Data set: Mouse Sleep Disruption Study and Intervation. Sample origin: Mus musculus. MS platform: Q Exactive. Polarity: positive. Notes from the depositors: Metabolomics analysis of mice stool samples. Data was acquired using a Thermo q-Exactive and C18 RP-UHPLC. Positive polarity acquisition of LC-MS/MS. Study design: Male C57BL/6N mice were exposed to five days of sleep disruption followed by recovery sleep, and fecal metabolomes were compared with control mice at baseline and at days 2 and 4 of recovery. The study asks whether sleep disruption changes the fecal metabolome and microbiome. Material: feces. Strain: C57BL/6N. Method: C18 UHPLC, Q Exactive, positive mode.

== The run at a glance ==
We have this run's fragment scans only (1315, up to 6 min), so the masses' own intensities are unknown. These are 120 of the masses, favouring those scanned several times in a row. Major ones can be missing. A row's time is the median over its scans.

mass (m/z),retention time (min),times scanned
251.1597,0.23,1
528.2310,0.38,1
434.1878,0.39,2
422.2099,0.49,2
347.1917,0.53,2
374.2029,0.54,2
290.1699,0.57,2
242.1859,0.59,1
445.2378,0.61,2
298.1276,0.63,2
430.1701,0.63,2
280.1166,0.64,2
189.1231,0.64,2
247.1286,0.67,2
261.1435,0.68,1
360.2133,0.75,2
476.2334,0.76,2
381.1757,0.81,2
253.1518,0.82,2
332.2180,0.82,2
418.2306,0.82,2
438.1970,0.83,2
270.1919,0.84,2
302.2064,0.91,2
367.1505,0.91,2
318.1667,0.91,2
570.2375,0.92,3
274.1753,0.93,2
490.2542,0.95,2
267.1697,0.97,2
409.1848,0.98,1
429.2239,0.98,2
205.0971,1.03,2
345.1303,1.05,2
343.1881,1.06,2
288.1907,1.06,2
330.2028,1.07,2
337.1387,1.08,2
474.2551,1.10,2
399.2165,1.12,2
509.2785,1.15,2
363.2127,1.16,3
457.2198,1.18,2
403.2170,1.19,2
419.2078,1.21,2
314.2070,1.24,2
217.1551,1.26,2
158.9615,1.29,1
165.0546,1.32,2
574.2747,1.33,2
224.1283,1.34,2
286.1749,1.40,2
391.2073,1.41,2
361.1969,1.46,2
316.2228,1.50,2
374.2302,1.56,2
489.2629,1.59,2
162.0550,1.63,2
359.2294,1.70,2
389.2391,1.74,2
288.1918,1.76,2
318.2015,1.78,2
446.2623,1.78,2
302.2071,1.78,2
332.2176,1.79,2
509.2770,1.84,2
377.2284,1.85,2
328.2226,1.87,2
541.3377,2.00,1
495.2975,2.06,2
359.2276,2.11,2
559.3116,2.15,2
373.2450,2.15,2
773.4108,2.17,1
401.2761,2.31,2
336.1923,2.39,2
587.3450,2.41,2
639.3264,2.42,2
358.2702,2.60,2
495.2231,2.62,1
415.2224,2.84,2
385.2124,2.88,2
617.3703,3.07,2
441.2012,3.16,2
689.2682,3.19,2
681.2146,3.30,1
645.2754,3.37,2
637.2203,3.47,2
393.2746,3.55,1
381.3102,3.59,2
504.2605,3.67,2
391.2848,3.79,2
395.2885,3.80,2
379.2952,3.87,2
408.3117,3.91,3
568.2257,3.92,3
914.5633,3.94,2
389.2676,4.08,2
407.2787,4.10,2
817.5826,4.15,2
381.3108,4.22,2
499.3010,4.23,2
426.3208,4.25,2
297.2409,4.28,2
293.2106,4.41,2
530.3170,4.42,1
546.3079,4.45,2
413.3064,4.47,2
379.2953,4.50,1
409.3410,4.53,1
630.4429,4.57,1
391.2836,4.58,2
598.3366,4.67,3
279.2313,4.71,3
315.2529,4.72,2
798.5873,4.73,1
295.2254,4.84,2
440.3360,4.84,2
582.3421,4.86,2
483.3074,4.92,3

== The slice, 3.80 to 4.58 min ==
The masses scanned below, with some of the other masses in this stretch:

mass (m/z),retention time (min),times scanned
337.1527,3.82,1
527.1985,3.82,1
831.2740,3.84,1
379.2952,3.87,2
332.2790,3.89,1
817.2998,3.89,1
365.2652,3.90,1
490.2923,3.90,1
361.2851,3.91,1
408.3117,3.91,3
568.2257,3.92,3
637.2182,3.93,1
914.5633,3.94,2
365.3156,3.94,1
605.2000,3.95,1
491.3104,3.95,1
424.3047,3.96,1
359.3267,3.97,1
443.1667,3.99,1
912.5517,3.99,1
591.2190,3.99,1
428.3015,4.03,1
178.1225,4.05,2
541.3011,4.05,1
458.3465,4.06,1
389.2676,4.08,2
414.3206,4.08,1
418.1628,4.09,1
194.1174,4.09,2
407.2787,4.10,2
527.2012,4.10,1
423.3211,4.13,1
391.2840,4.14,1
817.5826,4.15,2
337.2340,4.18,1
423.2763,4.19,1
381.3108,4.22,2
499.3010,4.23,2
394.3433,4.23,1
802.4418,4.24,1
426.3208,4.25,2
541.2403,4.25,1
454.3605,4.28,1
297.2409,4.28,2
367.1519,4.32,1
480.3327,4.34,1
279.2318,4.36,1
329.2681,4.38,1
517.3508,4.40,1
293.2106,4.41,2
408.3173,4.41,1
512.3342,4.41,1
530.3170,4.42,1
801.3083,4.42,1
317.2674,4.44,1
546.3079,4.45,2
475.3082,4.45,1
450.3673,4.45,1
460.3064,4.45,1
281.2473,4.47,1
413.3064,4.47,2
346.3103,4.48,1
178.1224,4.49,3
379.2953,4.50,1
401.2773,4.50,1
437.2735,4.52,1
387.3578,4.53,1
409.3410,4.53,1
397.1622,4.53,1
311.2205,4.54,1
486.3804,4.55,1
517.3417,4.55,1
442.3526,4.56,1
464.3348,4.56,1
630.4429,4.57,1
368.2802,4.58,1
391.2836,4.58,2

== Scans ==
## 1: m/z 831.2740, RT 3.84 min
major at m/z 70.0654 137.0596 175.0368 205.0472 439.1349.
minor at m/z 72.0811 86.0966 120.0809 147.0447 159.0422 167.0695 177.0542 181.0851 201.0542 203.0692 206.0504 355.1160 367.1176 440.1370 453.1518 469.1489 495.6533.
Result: Fragments with one fitting formula: 86.0966 C5H12N+, 72.0811 C4H10N+, 70.0654 C4H8N+. Possible markers: 70.0654 (proline immonium). No formula scored well. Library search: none.

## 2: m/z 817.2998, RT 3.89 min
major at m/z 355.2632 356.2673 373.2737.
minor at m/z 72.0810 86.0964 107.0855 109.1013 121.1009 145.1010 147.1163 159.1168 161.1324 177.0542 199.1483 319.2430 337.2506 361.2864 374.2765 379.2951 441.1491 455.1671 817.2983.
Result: Fragments with one fitting formula: 161.1324 C12H17+, 159.1168 C12H15+, 147.1163 C11H15+, 145.1010 C11H13+, 109.1013 C8H13+, 86.0964 C5H12N+, 72.0810 C4H10N+. No formula scored well. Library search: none.

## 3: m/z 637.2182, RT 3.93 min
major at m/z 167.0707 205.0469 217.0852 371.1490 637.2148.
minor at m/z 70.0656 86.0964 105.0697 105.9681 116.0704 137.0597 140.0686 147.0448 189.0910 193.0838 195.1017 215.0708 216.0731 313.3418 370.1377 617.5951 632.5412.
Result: Fragments with one fitting formula: 116.0704 C5H10NO2+, 105.0697 C8H9+, 86.0964 C5H12N+, 70.0656 C4H8N+. Possible markers: 86.0964 (leucine or isoleucine immonium), 70.0656 (proline immonium). No formula scored well. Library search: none.

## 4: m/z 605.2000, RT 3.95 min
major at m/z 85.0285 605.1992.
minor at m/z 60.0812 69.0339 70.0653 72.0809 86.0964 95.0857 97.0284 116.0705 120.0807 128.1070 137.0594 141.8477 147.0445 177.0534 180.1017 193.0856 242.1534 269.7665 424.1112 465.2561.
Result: Fragments with one fitting formula: 116.0705 C5H10NO2+, 95.0857 C7H11+, 86.0964 C5H12N+, 85.0285 C4H5O2+, 72.0809 C4H10N+, 70.0653 C4H8N+, 69.0339 C4H5O+, 60.0812 C3H10N+. Possible markers: 86.0964 (leucine or isoleucine immonium), 85.0285 (the acylcarnitine marker). No formula scored well. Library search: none.

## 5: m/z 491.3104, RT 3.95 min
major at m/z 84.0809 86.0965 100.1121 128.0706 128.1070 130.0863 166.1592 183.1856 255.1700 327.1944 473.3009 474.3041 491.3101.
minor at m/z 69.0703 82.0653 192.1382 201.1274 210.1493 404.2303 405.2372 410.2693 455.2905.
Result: Tentative composition C27H43N2O6+.
Peak formulas, by exact mass: 69.0703 C5H9+ | 82.0653 C5H8N+ | 84.0809 C5H10N+ | 86.0965 C5H12N+ | 100.1121 C6H14N+ | 128.0706 C6H10NO2+ | 128.1070 C7H14NO+ | 130.0863 C6H12NO2+ | 166.1592 C11H20N+ | 183.1856 C11H23N2+ | 192.1382 C12H18NO+ | 201.1274 C14H17O+ | 210.1493 C12H20NO2+ | 255.1700 C13H23N2O3+ | 327.1944 C21H27O3+ (C6H16N2O3 lost) | 404.2303 C22H32N2O5+• | 405.2372 C22H33N2O5+ (C5H10O lost) | 410.2693 C26H36NO3+ | 455.2905 C27H39N2O4+ (2 H2O lost) | 473.3009 C27H41N2O5+ (H2O lost) | 491.3101 precursor

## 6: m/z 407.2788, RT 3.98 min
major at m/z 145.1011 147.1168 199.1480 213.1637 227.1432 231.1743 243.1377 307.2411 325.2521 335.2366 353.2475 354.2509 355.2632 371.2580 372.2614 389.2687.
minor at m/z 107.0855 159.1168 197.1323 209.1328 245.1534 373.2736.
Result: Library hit: 3-alpha-7-beta-12-keto; C24H38O5; [M+H]+; CC(CCC(=O)O)C1CCC2C3C(O)CC4CC(O)CCC4(C)C3CC(=O)C12C. Compound class: Lipids and lipid-like molecules > Steroids and steroid derivatives.
Peak formulas, by exact mass: 107.0855 C8H11+ | 145.1011 C11H13+ | 147.1168 C11H15+ | 159.1168 C12H15+ | 197.1323 C15H17+ | 199.1480 C15H19+ | 209.1328 C16H17+ | 213.1637 C16H21+ (C8H18O5 lost) | 231.1743 C16H23O+ (C8H16O4 lost) | 245.1534 C16H21O2+ (C8H18O3 lost) | 307.2411 C23H31+ | 325.2521 C23H33O+ | 335.2366 C24H31O+ | 353.2475 C24H33O2+ (3 H2O lost) | 371.2580 C24H35O3+ (2 H2O lost) | 389.2687 C24H37O4+ (H2O lost)

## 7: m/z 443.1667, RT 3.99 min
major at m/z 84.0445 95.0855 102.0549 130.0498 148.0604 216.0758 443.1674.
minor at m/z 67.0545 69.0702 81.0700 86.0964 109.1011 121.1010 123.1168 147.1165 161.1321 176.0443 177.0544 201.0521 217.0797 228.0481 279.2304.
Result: Fragments with one fitting formula: 161.1321 C12H17+, 147.1165 C11H15+, 130.0498 C5H8NO3+, 123.1168 C9H15+, 121.1010 C9H13+, 109.1011 C8H13+, 102.0549 C4H8NO2+, 95.0855 C7H11+, 86.0964 C5H12N+, 84.0445 C4H6NO+, 81.0700 C6H9+, 69.0702 C5H9+, 67.0545 C5H7+. Possible markers: 84.0445 (glutamate or glutamine fragment). Formula candidates: C20H31N2O5S2+ 0.20. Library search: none.

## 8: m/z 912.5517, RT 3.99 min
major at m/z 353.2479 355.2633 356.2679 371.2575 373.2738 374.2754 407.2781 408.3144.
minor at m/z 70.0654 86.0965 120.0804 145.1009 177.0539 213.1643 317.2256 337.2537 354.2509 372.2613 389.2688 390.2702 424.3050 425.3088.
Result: Fragments with one fitting formula: 86.0965 C5H12N+, 70.0654 C4H8N+. No formula scored well. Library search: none.

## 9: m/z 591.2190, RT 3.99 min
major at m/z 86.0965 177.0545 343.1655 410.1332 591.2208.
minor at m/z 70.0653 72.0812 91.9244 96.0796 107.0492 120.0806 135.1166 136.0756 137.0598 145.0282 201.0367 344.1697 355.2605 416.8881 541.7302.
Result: Fragments with one fitting formula: 135.1166 C10H15+, 86.0965 C5H12N+, 72.0812 C4H10N+, 70.0653 C4H8N+. Possible markers: 86.0965 (leucine or isoleucine immonium), 70.0653 (proline immonium). No formula scored well. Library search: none.

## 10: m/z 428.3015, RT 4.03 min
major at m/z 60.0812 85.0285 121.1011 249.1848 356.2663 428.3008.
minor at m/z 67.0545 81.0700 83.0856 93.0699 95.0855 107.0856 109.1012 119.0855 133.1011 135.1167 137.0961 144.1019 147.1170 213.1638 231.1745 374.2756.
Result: acylcarnitine; CAR 16:2;O2; C23H41NO6; [M+H]+.
Peak formulas, by exact mass: 60.0812 C3H10N+ | 67.0545 C5H7+ | 81.0700 C6H9+ | 83.0856 C6H11+ | 85.0285 C4H5O2+ | 93.0699 C7H9+ | 95.0855 C7H11+ | 107.0856 C8H11+ | 109.1012 C8H13+ | 119.0855 C9H11+ | 121.1011 C9H13+ | 133.1011 C10H13+ | 135.1167 C10H15+ | 137.0961 C9H13O+ | 144.1019 C7H14NO2+ | 147.1170 C11H15+ | 213.1638 C16H21+ | 231.1745 C16H23O+ | 249.1848 C16H25O2+ (C7H17NO4 lost) | 428.3008 precursor

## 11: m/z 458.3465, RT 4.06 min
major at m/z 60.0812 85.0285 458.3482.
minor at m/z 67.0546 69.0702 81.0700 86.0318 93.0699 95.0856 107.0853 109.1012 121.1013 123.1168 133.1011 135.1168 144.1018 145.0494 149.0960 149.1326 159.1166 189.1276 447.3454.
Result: Lipid: CAR 18:1;O2 (C25H47NO6, [M+H]+). Only the carbons, unsaturation and extra oxygens of the chain are known.
Peak formulas, by exact mass: 60.0812 C3H10N+ | 67.0546 C5H7+ | 69.0702 C5H9+ | 81.0700 C6H9+ | 85.0285 C4H5O2+ | 95.0856 C7H11+ | 107.0853 C8H11+ | 109.1012 C8H13+ | 121.1013 C9H13+ | 123.1168 C9H15+ | 133.1011 C10H13+ | 135.1168 C10H15+ | 144.1018 C7H14NO2+ | 145.0494 C6H9O4+ | 149.0960 C10H13O+ | 458.3482 precursor

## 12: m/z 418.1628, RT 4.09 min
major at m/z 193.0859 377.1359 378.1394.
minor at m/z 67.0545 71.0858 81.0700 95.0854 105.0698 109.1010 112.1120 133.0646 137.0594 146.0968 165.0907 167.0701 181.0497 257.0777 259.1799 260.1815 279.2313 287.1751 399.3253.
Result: Fragments with one fitting formula: 146.0968 C10H12N+, 112.1120 C7H14N+. No formula scored well. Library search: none.

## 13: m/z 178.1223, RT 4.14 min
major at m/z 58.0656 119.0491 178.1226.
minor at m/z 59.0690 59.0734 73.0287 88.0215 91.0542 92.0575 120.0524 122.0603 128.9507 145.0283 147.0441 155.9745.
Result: Composition C11H16NO+; not identified further. Class: Benzene and substituted derivatives.
Peak formulas, by exact mass: 58.0656 C3H8N+ (C8H8O lost) | 91.0542 C7H7+ (C4H9NO lost) | 119.0491 C8H7O+ (C3H9N lost) | 178.1226 precursor
Chance of each structure for C11H16NO [M]+: (3-formylphenyl)methyl-trimethylazanium, C[N+](C)(C)Cc1cccc(C=O)c1: 0.34 | (2-formylphenyl)methyl-trimethylazanium, C[N+](C)(C)Cc1ccccc1C=O: 0.27 | trimethyl(phenacyl)azanium, C[N+](C)(C)CC(=O)c1ccccc1: 0.16 | (4-formylphenyl)methyl-trimethylazanium, C[N+](C)(C)Cc1ccc(C=O)cc1: 0.04 | not listed: 0.19

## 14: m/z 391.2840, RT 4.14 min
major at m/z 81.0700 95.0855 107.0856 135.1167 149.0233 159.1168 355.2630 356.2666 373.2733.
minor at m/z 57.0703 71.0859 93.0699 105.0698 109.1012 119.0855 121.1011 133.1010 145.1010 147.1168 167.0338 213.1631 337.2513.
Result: Composition C24H39O4+; not identified further. Class: Steroids and steroid derivatives.
Peak formulas, by exact mass: 57.0703 C4H9+ | 71.0859 C5H11+ | 81.0700 C6H9+ | 93.0699 C7H9+ | 95.0855 C7H11+ | 105.0698 C8H9+ | 107.0856 C8H11+ | 109.1012 C8H13+ | 119.0855 C9H11+ | 121.1011 C9H13+ | 133.1010 C10H13+ | 135.1167 C10H15+ | 145.1010 C11H13+ | 147.1168 C11H15+ | 149.0233 C8H5O3+ | 159.1168 C12H15+ | 167.0338 C8H7O4+ | 213.1631 C16H21+ (C8H18O4 lost) | 337.2513 C24H33O+ (3 H2O lost) | 355.2630 C24H35O2+ (2 H2O lost) | 373.2733 C24H37O3+ (H2O lost)

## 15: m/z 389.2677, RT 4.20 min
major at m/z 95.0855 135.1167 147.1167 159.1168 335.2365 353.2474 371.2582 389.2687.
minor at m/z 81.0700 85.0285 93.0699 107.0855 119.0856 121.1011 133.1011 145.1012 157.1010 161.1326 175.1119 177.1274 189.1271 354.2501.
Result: This mass peaks at the same time as that of scan 6, and together they fit one molecule, C24H38O5, as [M+H]+ there and [M+H-H2O]+ here. That would make the ion C24H37O4+.
Peak formulas, by exact mass: 81.0700 C6H9+ | 85.0285 C4H5O2+ | 93.0699 C7H9+ | 95.0855 C7H11+ | 107.0855 C8H11+ | 119.0856 C9H11+ | 121.1011 C9H13+ | 133.1011 C10H13+ | 135.1167 C10H15+ | 145.1012 C11H13+ | 147.1167 C11H15+ | 157.1010 C12H13+ | 159.1168 C12H15+ | 161.1326 C12H17+ | 175.1119 C12H15O+ | 177.1274 C12H17O+ | 189.1271 C13H17O+ | 335.2365 C24H31O+ (3 H2O lost) | 353.2474 C24H33O2+ (2 H2O lost) | 371.2582 C24H35O3+ (H2O lost) | 389.2687 precursor

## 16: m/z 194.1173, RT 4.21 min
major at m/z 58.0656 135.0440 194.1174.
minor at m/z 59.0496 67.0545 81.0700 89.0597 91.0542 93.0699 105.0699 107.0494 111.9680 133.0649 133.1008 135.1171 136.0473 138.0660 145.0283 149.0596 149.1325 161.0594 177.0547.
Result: Composition C11H16NO2+; not identified further.
Peak formulas, by exact mass: 58.0656 C3H8N+ (C8H8O2 lost) | 59.0496 C3H7O+ (C8H9NO lost) | 81.0700 C6H9+ (C5H7NO2 lost) | 93.0699 C7H9+ (C4H7NO2 lost) | 105.0699 C8H9+ (C3H7NO2 lost) | 107.0494 C7H7O+ (C4H9NO lost) | 133.0649 C9H9O+ (C2H7NO lost) | 135.0440 C8H7O2+ (C3H9N lost) | 135.1171 C10H15+ (CHNO2 lost) | 194.1174 precursor
Chance of each structure for C11H16NO2 [M]+: (4-carboxyphenyl)methyl-trimethylazanium, C[N+](C)(C)Cc1ccc(C(=O)O)cc1: 0.15 | not listed: 0.85

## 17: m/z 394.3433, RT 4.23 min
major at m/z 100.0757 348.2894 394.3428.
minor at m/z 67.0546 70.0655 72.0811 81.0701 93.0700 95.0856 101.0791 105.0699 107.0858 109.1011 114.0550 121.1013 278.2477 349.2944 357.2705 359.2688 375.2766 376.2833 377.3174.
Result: Tentative composition C23H44N3O2+. A better scan would help confirm this.
Peak formulas, by exact mass: 67.0546 C5H7+ | 70.0655 C4H8N+ | 72.0811 C4H10N+ | 81.0701 C6H9+ | 93.0700 C7H9+ | 95.0856 C7H11+ | 100.0757 C5H10NO+ | 109.1011 C8H13+ | 114.0550 C5H8NO2+ | 278.2477 C18H32NO+ (C5H12N2O lost) | 348.2894 C22H38NO2+ (CH6N2 lost) | 377.3174 C23H41N2O2+ (NH3 lost) | 394.3428 precursor
Chance of each structure for C23H43N3O2 [M+H]+: CCCCCC=CCC=CCCCC(=O)NCCCCNCCCNC(C)=O (in silico): 0.10 | not listed: 0.90

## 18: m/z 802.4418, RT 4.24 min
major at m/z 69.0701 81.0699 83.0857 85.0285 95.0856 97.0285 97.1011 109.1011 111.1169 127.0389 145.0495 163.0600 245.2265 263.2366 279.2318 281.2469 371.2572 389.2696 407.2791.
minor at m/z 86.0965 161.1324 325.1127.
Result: Tentative composition C36H68NO18+.
Peak formulas, by exact mass: 69.0701 C5H9+ | 81.0699 C6H9+ | 83.0857 C6H11+ | 85.0285 C4H5O2+ | 95.0856 C7H11+ | 97.0285 C5H5O2+ | 97.1011 C7H13+ | 109.1011 C8H13+ | 111.1169 C8H15+ | 127.0389 C6H7O3+ | 145.0495 C6H9O4+ | 161.1324 C12H17+ | 163.0600 C6H11O5+ | 245.2265 C18H29+ | 263.2366 C18H31O+ | 279.2318 C18H31O2+ | 281.2469 C18H33O2+ | 325.1127 C12H21O10+ | 371.2572 C24H35O3+ | 389.2696 C24H37O4+ | 407.2791 C24H39O5+

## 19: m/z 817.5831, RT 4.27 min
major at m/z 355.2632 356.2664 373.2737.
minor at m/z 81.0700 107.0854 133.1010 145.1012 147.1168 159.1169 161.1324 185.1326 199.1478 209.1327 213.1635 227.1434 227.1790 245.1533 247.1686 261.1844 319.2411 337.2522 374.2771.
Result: Composition C48H81O10+; not identified further. Class: Steroids and steroid derivatives.
Peak formulas, by exact mass: 145.1012 C11H13+ | 147.1168 C11H15+ | 159.1169 C12H15+ | 213.1635 C16H21+ | 245.1533 C16H21O2+ | 247.1686 C16H23O2+ | 319.2411 C24H31+ | 337.2522 C24H33O+ | 355.2632 C24H35O2+ | 373.2737 C24H37O3+

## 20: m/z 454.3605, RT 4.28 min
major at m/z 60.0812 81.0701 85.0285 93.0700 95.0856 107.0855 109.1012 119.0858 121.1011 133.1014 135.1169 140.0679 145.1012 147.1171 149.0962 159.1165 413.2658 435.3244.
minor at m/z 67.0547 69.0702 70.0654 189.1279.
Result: Fragments with one fitting formula: 159.1165 C12H15+, 149.0962 C10H13O+, 147.1171 C11H15+, 145.1012 C11H13+, 135.1169 C10H15+, 133.1014 C10H13+, 121.1011 C9H13+, 119.0858 C9H11+, 109.1012 C8H13+, 107.0855 C8H11+, 95.0856 C7H11+, 93.0700 C7H9+, 85.0285 C4H5O2+, 81.0701 C6H9+, 70.0654 C4H8N+, 69.0702 C5H9+, 67.0547 C5H7+, 60.0812 C3H10N+. Possible markers: 85.0285 (the acylcarnitine marker). No formula scored well. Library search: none.

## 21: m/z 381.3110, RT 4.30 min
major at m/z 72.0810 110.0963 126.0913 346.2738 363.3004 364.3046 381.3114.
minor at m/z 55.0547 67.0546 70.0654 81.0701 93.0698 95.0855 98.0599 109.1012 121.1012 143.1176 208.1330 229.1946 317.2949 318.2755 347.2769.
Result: Composition C22H41N2O3+; not identified further.
Peak formulas, by exact mass: 55.0547 C4H7+ | 67.0546 C5H7+ | 70.0654 C4H8N+ | 72.0810 C4H10N+ | 81.0701 C6H9+ | 93.0698 C7H9+ | 95.0855 C7H11+ | 98.0599 C5H8NO+ | 109.1012 C8H13+ | 110.0963 C7H12N+ | 121.1012 C9H13+ | 126.0913 C7H12NO+ | 143.1176 C7H15N2O+ | 208.1330 C12H18NO2+ (C10H23NO lost) | 317.2949 C21H37N2+ (CH2O2 + H2O lost) | 346.2738 C22H36NO2+ (H2O + NH3 lost) | 363.3004 C22H39N2O2+ (H2O lost) | 381.3114 precursor

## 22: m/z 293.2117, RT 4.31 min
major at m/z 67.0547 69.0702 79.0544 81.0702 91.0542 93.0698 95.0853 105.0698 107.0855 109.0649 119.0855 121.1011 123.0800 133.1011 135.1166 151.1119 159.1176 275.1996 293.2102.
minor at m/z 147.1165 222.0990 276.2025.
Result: Composition C18H29O3+; not identified further. Class: Fatty Acyls.
Peak formulas, by exact mass: 67.0547 C5H7+ | 69.0702 C5H9+ | 79.0544 C6H7+ | 81.0702 C6H9+ | 91.0542 C7H7+ | 93.0698 C7H9+ | 95.0853 C7H11+ (C11H18O3 lost) | 105.0698 C8H9+ (C10H20O3 lost) | 107.0855 C8H11+ (C10H18O3 lost) | 109.0649 C7H9O+ (C11H20O2 lost) | 119.0855 C9H11+ (C9H18O3 lost) | 121.1011 C9H13+ (C9H16O3 lost) | 123.0800 C8H11O+ (C10H18O2 lost) | 133.1011 C10H13+ (C8H16O3 lost) | 135.1166 C10H15+ (C8H14O3 lost) | 147.1165 C11H15+ (C7H14O3 lost) | 151.1119 C10H15O+ (C8H14O2 lost) | 159.1176 C12H15+ (C6H14O3 lost) | 275.1996 C18H27O2+ (H2O lost) | 293.2102 precursor

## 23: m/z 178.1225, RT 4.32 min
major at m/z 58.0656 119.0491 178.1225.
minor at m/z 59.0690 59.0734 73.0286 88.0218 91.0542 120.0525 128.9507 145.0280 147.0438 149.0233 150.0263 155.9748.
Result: Composition C11H16NO+; not identified further. Class: Benzene and substituted derivatives.
Peak formulas, by exact mass: 58.0656 C3H8N+ (C8H8O lost) | 91.0542 C7H7+ (C4H9NO lost) | 119.0491 C8H7O+ (C3H9N lost) | 178.1225 precursor
Chance of each structure for C11H16NO [M]+: (3-formylphenyl)methyl-trimethylazanium, C[N+](C)(C)Cc1cccc(C=O)c1: 0.34 | (2-formylphenyl)methyl-trimethylazanium, C[N+](C)(C)Cc1ccccc1C=O: 0.27 | trimethyl(phenacyl)azanium, C[N+](C)(C)CC(=O)c1ccccc1: 0.16 | (4-formylphenyl)methyl-trimethylazanium, C[N+](C)(C)Cc1ccc(C=O)cc1: 0.04 | not listed: 0.19

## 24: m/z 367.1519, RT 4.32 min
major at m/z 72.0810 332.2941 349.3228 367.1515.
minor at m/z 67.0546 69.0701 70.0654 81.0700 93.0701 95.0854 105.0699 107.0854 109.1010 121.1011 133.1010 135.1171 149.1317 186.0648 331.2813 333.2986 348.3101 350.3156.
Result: Fragments with one fitting formula: 149.1317 C11H17+, 135.1171 C10H15+, 133.1010 C10H13+, 121.1011 C9H13+, 109.1010 C8H13+, 107.0854 C8H11+, 105.0699 C8H9+, 95.0854 C7H11+, 93.0701 C7H9+, 81.0700 C6H9+, 72.0810 C4H10N+, 70.0654 C4H8N+, 69.0701 C5H9+, 67.0546 C5H7+. Possible markers: 70.0654 (proline immonium). No formula scored well. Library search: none.

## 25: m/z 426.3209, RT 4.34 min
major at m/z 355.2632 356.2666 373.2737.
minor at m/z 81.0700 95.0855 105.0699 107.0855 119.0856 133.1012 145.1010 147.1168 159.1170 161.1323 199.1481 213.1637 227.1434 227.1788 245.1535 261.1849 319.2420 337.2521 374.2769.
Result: Neutral formula C24H40O5 ([M+NH4]+); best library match cholic acid, SMILES CC(CCC(=O)O)C1CCC2C3C(O)CC4CC(O)CCC4(C)C3CC(O)C12C. Belongs to Lipids and lipid-like molecules > Steroids and steroid derivatives.
Peak formulas, by exact mass: 81.0700 C6H9+ | 95.0855 C7H11+ | 105.0699 C8H9+ | 107.0855 C8H11+ | 119.0856 C9H11+ | 133.1012 C10H13+ | 145.1010 C11H13+ | 147.1168 C11H15+ | 159.1170 C12H15+ | 161.1323 C12H17+ | 199.1481 C15H19+ | 213.1637 C16H21+ | 227.1434 C16H19O+ | 227.1788 C17H23+ | 337.2521 C24H33O+ | 355.2632 C24H35O2+ | 373.2737 C24H37O3+ (2 H2O + NH3 lost)

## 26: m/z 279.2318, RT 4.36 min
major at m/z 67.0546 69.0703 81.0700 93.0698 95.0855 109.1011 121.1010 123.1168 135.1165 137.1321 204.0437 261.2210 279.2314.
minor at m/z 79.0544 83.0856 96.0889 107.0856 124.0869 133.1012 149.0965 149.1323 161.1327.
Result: Composition C18H31O2+; not identified further. Class: Fatty Acyls.
Peak formulas, by exact mass: 67.0546 C5H7+ | 69.0703 C5H9+ | 79.0544 C6H7+ | 81.0700 C6H9+ (C12H22O2 lost) | 83.0856 C6H11+ (C12H20O2 lost) | 93.0698 C7H9+ (C11H22O2 lost) | 95.0855 C7H11+ (C11H20O2 lost) | 107.0856 C8H11+ (C10H20O2 lost) | 109.1011 C8H13+ (C10H18O2 lost) | 121.1010 C9H13+ (C9H18O2 lost) | 123.1168 C9H15+ (C9H16O2 lost) | 133.1012 C10H13+ (C8H18O2 lost) | 135.1165 C10H15+ (C8H16O2 lost) | 137.1321 C10H17+ (C8H14O2 lost) | 149.0965 C10H13O+ (C8H18O lost) | 149.1323 C11H17+ (C7H14O2 lost) | 161.1327 C12H17+ (C6H14O2 lost) | 261.2210 C18H29O+ (H2O lost) | 279.2314 precursor

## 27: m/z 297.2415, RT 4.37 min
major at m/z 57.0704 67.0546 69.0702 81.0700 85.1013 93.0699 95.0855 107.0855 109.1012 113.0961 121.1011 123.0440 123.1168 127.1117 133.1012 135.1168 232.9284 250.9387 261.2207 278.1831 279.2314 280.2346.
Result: Composition C18H33O3+; not identified further.
Peak formulas, by exact mass: 57.0704 C4H9+ | 67.0546 C5H7+ | 69.0702 C5H9+ | 81.0700 C6H9+ | 85.1013 C6H13+ | 93.0699 C7H9+ | 95.0855 C7H11+ | 107.0855 C8H11+ (C10H22O3 lost) | 109.1012 C8H13+ (C10H20O3 lost) | 113.0961 C7H13O+ (C11H20O2 lost) | 121.1011 C9H13+ (C9H20O3 lost) | 123.0440 C7H7O2+ | 123.1168 C9H15+ (C9H18O3 lost) | 127.1117 C8H15O+ (C10H18O2 lost) | 133.1012 C10H13+ | 135.1168 C10H15+ (C8H18O3 lost) | 261.2207 C18H29O+ (2 H2O lost) | 279.2314 C18H31O2+ (H2O lost)

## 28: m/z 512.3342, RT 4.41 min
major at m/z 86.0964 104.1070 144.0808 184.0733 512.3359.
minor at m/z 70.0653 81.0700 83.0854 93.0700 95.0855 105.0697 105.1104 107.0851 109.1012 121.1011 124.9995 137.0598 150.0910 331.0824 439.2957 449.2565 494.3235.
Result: A weak lead: LPC 16:0;O, C24H50NO8P, [M+H]+.
Peak formulas, by exact mass: 70.0653 C4H8N+ | 81.0700 C6H9+ | 86.0964 C5H12N+ | 95.0855 C7H11+ | 104.1070 C5H14NO+ | 109.1012 C8H13+ | 124.9995 C2H6O4P+ | 137.0598 C8H9O2+ | 144.0808 C10H10N+ | 184.0733 C5H15NO4P+ | 494.3235 C24H49NO7P+ (H2O lost) | 512.3359 precursor

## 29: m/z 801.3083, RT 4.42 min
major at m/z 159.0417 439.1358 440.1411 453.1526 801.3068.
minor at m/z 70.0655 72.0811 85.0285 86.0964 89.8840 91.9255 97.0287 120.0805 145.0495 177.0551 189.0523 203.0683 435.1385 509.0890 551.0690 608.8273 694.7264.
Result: Fragments with one fitting formula: 86.0964 C5H12N+, 70.0655 C4H8N+. No formula scored well. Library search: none.

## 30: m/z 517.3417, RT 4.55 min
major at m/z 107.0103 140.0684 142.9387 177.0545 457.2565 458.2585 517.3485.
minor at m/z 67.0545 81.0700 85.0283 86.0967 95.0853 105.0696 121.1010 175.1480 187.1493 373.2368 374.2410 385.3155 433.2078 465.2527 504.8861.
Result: Fragments with one fitting formula: 121.1010 C9H13+, 105.0696 C8H9+, 95.0853 C7H11+, 86.0967 C5H12N+, 85.0283 C4H5O2+, 81.0700 C6H9+, 67.0545 C5H7+. No formula scored well. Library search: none.

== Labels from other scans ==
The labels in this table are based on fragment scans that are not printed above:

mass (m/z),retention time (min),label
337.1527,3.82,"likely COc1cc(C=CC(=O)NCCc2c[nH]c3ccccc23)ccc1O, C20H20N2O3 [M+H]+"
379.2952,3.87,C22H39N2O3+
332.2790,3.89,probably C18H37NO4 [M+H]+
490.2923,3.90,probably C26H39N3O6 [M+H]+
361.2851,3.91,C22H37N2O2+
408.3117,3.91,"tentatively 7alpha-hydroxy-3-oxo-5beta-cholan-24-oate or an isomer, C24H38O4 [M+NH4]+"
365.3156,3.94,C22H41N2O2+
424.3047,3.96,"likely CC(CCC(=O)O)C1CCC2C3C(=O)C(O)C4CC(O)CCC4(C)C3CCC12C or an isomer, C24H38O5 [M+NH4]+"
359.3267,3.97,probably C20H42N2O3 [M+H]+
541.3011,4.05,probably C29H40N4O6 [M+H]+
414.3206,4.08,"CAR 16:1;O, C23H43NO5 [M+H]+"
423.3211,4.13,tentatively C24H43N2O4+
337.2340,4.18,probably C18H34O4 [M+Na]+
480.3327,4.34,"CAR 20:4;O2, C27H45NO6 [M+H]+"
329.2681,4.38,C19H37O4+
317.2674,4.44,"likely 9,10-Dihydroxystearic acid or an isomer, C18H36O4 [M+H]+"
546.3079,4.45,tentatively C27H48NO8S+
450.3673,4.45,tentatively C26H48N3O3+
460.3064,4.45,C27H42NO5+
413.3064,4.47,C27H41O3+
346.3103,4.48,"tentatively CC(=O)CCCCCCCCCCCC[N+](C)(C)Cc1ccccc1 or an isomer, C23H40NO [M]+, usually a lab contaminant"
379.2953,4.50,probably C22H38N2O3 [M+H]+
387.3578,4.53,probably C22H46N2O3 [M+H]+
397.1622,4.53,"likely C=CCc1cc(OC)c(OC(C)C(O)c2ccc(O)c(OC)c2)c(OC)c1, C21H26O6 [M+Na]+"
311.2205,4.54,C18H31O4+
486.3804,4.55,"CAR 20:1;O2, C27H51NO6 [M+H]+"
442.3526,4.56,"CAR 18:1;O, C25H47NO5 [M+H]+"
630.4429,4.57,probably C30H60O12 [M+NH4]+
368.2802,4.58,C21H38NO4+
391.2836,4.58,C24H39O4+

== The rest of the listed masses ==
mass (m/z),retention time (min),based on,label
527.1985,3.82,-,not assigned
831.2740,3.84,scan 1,not assigned
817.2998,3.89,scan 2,not assigned
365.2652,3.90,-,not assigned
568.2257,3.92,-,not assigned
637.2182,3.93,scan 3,not assigned
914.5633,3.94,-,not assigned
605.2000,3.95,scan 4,not assigned
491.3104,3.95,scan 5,tentatively C27H43N2O6+
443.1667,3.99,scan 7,not assigned
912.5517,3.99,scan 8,not assigned
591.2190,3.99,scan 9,not assigned
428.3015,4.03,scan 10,"CAR 16:2;O2, C23H41NO6 [M+H]+"
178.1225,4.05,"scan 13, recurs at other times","C11H16NO+ (perhaps background, or a peak's tail)"
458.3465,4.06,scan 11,"CAR 18:1;O2, C25H47NO6 [M+H]+"
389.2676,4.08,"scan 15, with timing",probably [M+H-H2O]+ of the molecule that gives 407.2787 (putatively 3-alpha-7-beta-12-keto)
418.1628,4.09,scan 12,not assigned
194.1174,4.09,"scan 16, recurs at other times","C11H16NO2+ (perhaps background, or a peak's tail)"
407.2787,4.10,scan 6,"putatively 3-alpha-7-beta-12-keto, C24H38O5 [M+H]+"
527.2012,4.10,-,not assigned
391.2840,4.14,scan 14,C24H39O4+
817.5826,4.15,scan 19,C48H81O10+
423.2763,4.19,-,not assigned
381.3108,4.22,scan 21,C22H41N2O3+
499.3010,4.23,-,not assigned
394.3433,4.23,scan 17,tentatively C23H44N3O2+
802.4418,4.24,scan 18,tentatively C36H68NO18+
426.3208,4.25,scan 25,"putatively cholic acid, C24H40O5 [M+NH4]+"
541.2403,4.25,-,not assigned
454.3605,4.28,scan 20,not assigned
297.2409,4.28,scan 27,C18H33O3+
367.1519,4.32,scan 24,not assigned
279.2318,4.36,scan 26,C18H31O2+
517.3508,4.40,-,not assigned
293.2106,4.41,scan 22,C18H29O3+
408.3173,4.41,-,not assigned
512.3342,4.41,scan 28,"tentatively LPC 16:0;O, C24H50NO8P [M+H]+"
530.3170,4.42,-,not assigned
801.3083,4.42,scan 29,not assigned
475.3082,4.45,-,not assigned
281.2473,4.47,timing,"probably [M+H-2H2O]+ of the molecule that gives 317.2674 (likely 9,10-Dihydroxystearic acid or an isomer)"
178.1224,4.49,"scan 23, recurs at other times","C11H16NO+ (perhaps background, or a peak's tail)"
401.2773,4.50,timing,probably [M+Na]+ of the molecule that gives 379.2953 (C22H38N2O3)
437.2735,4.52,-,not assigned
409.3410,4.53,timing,probably [M+Na]+ of the molecule that gives 387.3578 (C22H46N2O3)
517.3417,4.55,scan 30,not assigned
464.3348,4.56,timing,probably [M+Na]+ of the molecule that gives 442.3526 (CAR 18:1;O)

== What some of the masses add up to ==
- At 4.10 min, 2 masses probably come from one molecule, putatively 3-alpha-7-beta-12-keto (C24H38O5): 407.2787 [M+H]+ and 389.2676 [M+H-H2O]+.
- At 4.44 min, 2 masses probably come from one molecule, likely 9,10-Dihydroxystearic acid or an isomer (C18H36O4): 317.2674 [M+H]+ and 281.2473 [M+H-2H2O]+.
- At 4.50 min, 2 masses probably come from one molecule, C22H38N2O3: 379.2953 [M+H]+ and 401.2773 [M+Na]+.
- At 4.53 min, 2 masses probably come from one molecule, C22H46N2O3: 387.3578 [M+H]+ and 409.3410 [M+Na]+.
- At 4.56 min, 2 masses probably come from one molecule, CAR 18:1;O (C25H47NO5): 442.3526 [M+H]+ and 464.3348 [M+Na]+.